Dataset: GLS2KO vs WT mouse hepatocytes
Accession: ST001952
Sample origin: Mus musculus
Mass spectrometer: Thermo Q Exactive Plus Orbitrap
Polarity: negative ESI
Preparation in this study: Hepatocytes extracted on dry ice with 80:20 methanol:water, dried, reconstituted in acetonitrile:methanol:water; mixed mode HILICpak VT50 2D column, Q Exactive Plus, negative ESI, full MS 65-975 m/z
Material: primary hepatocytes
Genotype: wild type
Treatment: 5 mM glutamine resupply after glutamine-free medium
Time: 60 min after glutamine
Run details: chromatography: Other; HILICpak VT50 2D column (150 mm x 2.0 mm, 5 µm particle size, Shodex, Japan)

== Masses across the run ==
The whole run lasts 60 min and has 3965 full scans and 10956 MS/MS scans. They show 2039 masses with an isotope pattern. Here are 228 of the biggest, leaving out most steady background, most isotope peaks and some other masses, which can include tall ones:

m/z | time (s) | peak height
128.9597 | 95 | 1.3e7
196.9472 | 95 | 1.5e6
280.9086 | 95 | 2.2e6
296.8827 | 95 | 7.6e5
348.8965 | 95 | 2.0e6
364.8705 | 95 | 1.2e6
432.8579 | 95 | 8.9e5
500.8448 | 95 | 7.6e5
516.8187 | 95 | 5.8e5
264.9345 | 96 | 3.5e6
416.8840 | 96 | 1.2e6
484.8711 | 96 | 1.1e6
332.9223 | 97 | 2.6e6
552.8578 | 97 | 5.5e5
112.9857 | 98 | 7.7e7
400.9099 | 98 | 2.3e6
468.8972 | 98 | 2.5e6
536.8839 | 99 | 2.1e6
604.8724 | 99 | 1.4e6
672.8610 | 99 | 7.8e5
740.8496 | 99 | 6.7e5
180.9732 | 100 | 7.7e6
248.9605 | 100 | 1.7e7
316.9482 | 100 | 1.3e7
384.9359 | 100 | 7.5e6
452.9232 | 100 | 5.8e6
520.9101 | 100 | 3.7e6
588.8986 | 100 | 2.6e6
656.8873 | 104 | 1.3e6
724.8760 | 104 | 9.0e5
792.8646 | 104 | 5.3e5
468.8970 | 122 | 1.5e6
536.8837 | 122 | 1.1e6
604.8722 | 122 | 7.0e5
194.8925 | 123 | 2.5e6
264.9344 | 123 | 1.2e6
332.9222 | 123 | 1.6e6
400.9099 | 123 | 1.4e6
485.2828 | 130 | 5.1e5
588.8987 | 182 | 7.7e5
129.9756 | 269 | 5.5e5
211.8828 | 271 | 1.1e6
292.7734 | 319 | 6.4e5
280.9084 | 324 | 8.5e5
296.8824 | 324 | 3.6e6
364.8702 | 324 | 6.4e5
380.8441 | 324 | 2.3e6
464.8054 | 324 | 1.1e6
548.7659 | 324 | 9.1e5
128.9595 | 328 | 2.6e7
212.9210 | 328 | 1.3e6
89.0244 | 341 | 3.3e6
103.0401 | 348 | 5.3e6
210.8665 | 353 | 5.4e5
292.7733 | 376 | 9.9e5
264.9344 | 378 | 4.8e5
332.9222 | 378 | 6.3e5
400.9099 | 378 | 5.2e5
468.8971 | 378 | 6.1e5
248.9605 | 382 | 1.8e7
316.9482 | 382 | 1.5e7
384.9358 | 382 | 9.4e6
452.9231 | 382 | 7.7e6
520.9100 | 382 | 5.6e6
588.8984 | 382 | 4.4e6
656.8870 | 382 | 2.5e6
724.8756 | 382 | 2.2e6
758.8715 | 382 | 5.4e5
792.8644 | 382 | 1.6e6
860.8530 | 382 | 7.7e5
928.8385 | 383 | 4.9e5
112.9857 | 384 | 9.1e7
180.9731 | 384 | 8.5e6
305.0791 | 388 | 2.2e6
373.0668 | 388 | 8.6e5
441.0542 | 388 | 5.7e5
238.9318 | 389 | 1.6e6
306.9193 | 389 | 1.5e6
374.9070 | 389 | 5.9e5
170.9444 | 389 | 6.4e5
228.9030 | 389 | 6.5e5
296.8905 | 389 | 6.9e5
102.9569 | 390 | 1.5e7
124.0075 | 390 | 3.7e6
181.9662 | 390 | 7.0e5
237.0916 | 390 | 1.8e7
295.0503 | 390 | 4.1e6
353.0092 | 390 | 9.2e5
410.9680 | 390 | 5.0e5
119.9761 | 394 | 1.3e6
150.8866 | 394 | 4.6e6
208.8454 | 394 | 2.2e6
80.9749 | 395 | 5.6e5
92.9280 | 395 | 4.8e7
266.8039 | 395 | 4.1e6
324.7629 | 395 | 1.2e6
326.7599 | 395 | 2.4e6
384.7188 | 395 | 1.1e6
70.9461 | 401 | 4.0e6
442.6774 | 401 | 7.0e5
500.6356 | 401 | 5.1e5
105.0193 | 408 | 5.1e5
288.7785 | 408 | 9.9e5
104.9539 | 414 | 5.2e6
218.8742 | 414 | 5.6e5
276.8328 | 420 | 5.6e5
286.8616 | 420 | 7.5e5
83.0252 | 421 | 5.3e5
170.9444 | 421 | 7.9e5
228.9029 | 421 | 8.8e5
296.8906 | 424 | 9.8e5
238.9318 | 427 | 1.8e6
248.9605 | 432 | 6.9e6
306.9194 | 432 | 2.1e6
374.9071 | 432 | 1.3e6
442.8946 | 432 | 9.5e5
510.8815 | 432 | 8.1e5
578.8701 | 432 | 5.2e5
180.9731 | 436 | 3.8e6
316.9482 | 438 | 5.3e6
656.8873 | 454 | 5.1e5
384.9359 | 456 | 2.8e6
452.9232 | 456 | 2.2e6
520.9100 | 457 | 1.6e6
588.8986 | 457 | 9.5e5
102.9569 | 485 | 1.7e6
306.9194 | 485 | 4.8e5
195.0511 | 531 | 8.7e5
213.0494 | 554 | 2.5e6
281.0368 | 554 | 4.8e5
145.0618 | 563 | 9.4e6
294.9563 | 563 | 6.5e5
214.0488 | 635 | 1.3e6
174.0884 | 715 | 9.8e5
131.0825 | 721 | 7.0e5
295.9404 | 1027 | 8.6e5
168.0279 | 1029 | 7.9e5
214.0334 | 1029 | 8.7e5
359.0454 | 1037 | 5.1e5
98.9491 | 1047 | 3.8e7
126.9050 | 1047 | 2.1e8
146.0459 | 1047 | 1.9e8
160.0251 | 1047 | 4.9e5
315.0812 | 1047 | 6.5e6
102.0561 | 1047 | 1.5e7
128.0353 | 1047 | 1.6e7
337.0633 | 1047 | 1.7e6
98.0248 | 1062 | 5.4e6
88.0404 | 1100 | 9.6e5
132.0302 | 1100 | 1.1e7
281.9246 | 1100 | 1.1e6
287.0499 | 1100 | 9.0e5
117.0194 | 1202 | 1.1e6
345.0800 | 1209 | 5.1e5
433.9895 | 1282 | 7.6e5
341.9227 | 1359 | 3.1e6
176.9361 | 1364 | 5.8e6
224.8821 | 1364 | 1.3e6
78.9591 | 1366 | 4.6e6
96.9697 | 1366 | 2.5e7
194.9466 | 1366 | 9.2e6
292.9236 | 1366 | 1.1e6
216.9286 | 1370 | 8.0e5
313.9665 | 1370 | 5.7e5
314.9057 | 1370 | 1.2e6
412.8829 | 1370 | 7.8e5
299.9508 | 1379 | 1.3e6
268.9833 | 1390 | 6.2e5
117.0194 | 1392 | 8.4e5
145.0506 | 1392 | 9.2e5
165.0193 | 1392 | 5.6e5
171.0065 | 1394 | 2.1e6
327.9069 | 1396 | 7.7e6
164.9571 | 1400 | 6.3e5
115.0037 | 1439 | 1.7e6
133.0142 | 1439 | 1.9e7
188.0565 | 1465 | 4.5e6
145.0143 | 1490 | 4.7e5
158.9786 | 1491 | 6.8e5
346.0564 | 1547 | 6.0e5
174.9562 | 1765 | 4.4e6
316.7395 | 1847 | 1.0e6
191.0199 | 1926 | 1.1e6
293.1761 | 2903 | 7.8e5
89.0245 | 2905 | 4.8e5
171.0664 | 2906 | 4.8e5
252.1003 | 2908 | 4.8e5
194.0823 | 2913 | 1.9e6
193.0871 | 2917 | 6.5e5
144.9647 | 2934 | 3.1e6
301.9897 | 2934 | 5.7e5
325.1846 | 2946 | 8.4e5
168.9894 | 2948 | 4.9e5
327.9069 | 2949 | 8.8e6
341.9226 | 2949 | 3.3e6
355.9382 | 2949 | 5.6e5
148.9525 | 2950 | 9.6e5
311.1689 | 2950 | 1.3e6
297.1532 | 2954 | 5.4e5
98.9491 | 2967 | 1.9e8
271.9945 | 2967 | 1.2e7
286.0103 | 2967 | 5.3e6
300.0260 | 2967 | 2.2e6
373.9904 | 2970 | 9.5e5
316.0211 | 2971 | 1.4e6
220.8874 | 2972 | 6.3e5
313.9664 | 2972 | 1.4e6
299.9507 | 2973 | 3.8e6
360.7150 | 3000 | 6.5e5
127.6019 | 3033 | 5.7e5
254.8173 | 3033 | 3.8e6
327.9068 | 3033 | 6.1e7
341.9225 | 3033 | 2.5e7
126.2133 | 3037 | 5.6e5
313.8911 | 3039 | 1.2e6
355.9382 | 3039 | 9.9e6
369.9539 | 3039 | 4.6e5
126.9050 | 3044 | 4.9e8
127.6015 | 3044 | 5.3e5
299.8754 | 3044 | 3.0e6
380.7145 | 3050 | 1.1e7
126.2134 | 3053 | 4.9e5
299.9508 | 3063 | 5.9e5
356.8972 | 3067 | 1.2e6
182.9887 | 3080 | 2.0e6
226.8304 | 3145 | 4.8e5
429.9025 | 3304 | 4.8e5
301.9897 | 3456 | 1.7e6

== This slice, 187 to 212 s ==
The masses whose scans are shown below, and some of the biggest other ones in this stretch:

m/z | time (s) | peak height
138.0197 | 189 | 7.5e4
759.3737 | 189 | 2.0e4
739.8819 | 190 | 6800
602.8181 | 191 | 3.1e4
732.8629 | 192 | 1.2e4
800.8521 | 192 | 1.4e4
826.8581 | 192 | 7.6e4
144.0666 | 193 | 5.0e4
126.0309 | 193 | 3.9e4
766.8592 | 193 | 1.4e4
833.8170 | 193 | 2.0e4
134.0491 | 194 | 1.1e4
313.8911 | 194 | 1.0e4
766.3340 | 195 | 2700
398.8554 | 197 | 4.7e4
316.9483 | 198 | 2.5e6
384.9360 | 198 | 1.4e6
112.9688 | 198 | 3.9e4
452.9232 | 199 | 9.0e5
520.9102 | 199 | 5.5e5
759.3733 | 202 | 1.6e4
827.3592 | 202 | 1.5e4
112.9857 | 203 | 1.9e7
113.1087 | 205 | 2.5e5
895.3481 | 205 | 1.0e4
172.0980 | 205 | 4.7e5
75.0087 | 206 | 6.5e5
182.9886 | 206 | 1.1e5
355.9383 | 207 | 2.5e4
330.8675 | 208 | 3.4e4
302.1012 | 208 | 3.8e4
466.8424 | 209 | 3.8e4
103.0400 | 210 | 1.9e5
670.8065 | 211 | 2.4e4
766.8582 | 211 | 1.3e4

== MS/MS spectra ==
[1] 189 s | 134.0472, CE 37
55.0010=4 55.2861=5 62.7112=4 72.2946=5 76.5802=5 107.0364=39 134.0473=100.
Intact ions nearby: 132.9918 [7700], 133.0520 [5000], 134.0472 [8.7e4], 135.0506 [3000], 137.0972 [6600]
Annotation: Neutral losses: HCN to 107.0364. Composition C5H4N5-; not identified further.

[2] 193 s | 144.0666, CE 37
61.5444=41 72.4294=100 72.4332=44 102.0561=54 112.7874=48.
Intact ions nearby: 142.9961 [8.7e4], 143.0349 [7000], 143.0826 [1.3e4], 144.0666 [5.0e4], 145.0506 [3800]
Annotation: Neutral losses: C2H2O to 102.0561. Composition C6H10NO3-; not identified further. A better scan would help confirm this. Much of the strong signal is not assigned to this ion.

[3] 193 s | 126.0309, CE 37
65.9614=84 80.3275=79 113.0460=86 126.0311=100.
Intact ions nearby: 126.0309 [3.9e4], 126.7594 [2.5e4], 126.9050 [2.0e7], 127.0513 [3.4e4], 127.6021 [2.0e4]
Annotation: Best ion formula, uncertain: C4H4N3O2-. This ion alone may not settle the call. Much of the strong signal is not assigned to this ion.

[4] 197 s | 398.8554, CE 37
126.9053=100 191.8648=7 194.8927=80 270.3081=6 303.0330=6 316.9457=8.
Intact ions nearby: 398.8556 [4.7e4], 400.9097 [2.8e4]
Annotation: Reads as inorganic or metal-containing ion.

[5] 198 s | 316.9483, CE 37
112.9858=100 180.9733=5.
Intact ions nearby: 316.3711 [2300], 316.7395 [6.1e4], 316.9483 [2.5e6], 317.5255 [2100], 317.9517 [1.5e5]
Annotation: Probably not a sample metabolite as such: salt cluster ion, C5HO6F6Na2-.

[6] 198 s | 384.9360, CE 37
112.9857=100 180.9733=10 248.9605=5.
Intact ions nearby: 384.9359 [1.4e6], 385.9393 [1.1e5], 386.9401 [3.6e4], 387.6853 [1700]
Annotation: Probably not a sample metabolite as such: salt cluster ion, C6O6F9Na2-.

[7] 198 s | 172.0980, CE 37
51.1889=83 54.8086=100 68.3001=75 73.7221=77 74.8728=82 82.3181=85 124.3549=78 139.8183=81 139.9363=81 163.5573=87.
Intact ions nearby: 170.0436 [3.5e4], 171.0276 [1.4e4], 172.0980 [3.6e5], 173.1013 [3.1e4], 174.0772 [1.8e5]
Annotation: Composition C8H14NO3-; not identified further. Much of the strong signal is not assigned to this ion.

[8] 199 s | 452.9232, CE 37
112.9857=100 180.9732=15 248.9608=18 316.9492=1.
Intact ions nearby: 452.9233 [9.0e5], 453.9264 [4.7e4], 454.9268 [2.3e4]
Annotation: Reads as inorganic or metal-containing ion.

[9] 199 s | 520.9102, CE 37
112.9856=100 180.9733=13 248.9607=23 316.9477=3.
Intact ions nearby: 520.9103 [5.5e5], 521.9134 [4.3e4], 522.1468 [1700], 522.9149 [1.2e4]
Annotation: Reads as inorganic or metal-containing ion.

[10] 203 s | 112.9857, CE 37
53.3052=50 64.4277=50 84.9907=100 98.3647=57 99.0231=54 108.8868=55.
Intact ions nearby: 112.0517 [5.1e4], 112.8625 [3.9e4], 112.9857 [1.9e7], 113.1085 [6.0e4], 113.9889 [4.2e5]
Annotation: Neutral losses: CO to 84.9907. Composition C2F3O2-; not identified further. May be an in-source fragment. Much of the strong signal is not assigned to this ion.

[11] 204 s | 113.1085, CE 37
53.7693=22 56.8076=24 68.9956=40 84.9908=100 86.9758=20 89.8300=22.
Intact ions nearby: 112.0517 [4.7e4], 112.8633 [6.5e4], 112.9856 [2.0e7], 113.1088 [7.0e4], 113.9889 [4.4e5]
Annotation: Best ion formula, uncertain: C6H13N2-. A better scan would help confirm this. Much of the strong signal is not assigned to this ion. The spectrum may be mixed.

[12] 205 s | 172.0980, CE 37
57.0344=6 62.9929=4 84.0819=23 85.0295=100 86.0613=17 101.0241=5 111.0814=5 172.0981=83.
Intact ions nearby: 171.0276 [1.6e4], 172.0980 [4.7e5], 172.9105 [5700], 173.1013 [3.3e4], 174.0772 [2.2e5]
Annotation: Assigned ions: 86.0613 C4H8NO-, 85.0295 C4H5O2-, 84.0819 C5H10N-. Likely formula C8H15NO3 ([M-H]-, ion C8H14NO3-).
Candidates for C8H15NO3 [M-H]-, with the chance of each:
- CC(C)(C(=O)O)N1CCOCC1: 33%
- other: 67%

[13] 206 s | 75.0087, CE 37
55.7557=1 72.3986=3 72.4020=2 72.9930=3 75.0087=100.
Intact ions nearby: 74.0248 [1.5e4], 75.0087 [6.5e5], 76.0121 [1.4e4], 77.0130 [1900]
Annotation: Composition C2H3O3-; not identified further. A better scan would help confirm this.

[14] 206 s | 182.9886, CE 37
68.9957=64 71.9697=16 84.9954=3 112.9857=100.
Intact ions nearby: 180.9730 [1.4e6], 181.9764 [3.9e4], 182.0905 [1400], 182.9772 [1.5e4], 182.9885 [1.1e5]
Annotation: Composition C3HF6O2-; not identified further.

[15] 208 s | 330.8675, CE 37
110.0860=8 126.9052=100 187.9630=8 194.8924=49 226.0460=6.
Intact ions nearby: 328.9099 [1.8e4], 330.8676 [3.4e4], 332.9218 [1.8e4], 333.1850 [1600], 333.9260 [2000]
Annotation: Reads as inorganic or metal-containing ion.

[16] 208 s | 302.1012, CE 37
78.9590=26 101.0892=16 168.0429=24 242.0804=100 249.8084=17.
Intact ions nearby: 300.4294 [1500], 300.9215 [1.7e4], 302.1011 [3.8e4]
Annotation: Composition C9H21NO8P-; not identified further.

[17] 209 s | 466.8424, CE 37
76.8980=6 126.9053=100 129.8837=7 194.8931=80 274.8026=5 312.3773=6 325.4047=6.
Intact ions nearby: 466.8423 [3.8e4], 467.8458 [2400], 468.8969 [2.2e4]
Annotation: Reads as inorganic or metal-containing ion.

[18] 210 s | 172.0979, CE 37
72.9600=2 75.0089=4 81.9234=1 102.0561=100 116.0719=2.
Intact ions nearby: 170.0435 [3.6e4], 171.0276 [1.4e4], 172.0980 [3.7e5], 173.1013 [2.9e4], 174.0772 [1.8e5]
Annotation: Likely formula C8H15NO3 ([M-H]-, ion C8H14NO3-). Likely class: Carboxylic acids and derivatives.

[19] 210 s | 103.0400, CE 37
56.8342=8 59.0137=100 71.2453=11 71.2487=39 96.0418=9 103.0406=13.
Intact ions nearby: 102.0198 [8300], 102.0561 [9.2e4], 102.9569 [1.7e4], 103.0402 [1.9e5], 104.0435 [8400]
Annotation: Composition C4H7O3-; not identified further. A better scan would help confirm this.

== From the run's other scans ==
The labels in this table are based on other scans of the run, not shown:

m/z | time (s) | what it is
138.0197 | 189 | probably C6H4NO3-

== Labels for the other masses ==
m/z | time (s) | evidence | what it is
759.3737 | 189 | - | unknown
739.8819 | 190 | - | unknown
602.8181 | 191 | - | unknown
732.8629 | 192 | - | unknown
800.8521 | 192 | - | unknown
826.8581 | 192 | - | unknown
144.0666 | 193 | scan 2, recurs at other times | probably C6H10NO3- (the spectrum may be mixed) (perhaps background, or a peak's tail)
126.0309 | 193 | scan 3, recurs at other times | tentatively C4H4N3O2- (the spectrum may be mixed) (perhaps background, or a peak's tail)
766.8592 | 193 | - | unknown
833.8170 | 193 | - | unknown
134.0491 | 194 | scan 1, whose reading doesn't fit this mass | unknown
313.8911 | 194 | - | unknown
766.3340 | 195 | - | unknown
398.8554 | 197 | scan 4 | probably an inorganic or metal-containing ion
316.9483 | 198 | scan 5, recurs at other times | probably a salt cluster ion (perhaps background, or a peak's tail)
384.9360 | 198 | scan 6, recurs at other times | probably a salt cluster ion (perhaps background, or a peak's tail)
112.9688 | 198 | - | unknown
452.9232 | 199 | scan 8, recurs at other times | probably an inorganic or metal-containing ion (perhaps background, or a peak's tail)
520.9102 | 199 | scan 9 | probably an inorganic or metal-containing ion
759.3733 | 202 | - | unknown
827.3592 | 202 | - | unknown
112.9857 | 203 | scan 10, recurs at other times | probably C2F3O2- (the spectrum may be mixed) (perhaps background, or a peak's tail)
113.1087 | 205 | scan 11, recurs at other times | tentatively C6H13N2- (the spectrum may be mixed) (perhaps background, or a peak's tail)
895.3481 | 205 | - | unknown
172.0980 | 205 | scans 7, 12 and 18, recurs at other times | probably C8H15NO3 [M-H]- (perhaps background, or a peak's tail)
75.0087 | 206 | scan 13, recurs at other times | probably C2H3O3- (perhaps background, or a peak's tail)
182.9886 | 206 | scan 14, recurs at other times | C3HF6O2- (perhaps background, or a peak's tail)
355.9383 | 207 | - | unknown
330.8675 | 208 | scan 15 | probably an inorganic or metal-containing ion
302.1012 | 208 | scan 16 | C9H21NO8P-
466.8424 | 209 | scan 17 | probably an inorganic or metal-containing ion
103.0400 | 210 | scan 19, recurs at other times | probably C4H7O3- (perhaps background, or a peak's tail)
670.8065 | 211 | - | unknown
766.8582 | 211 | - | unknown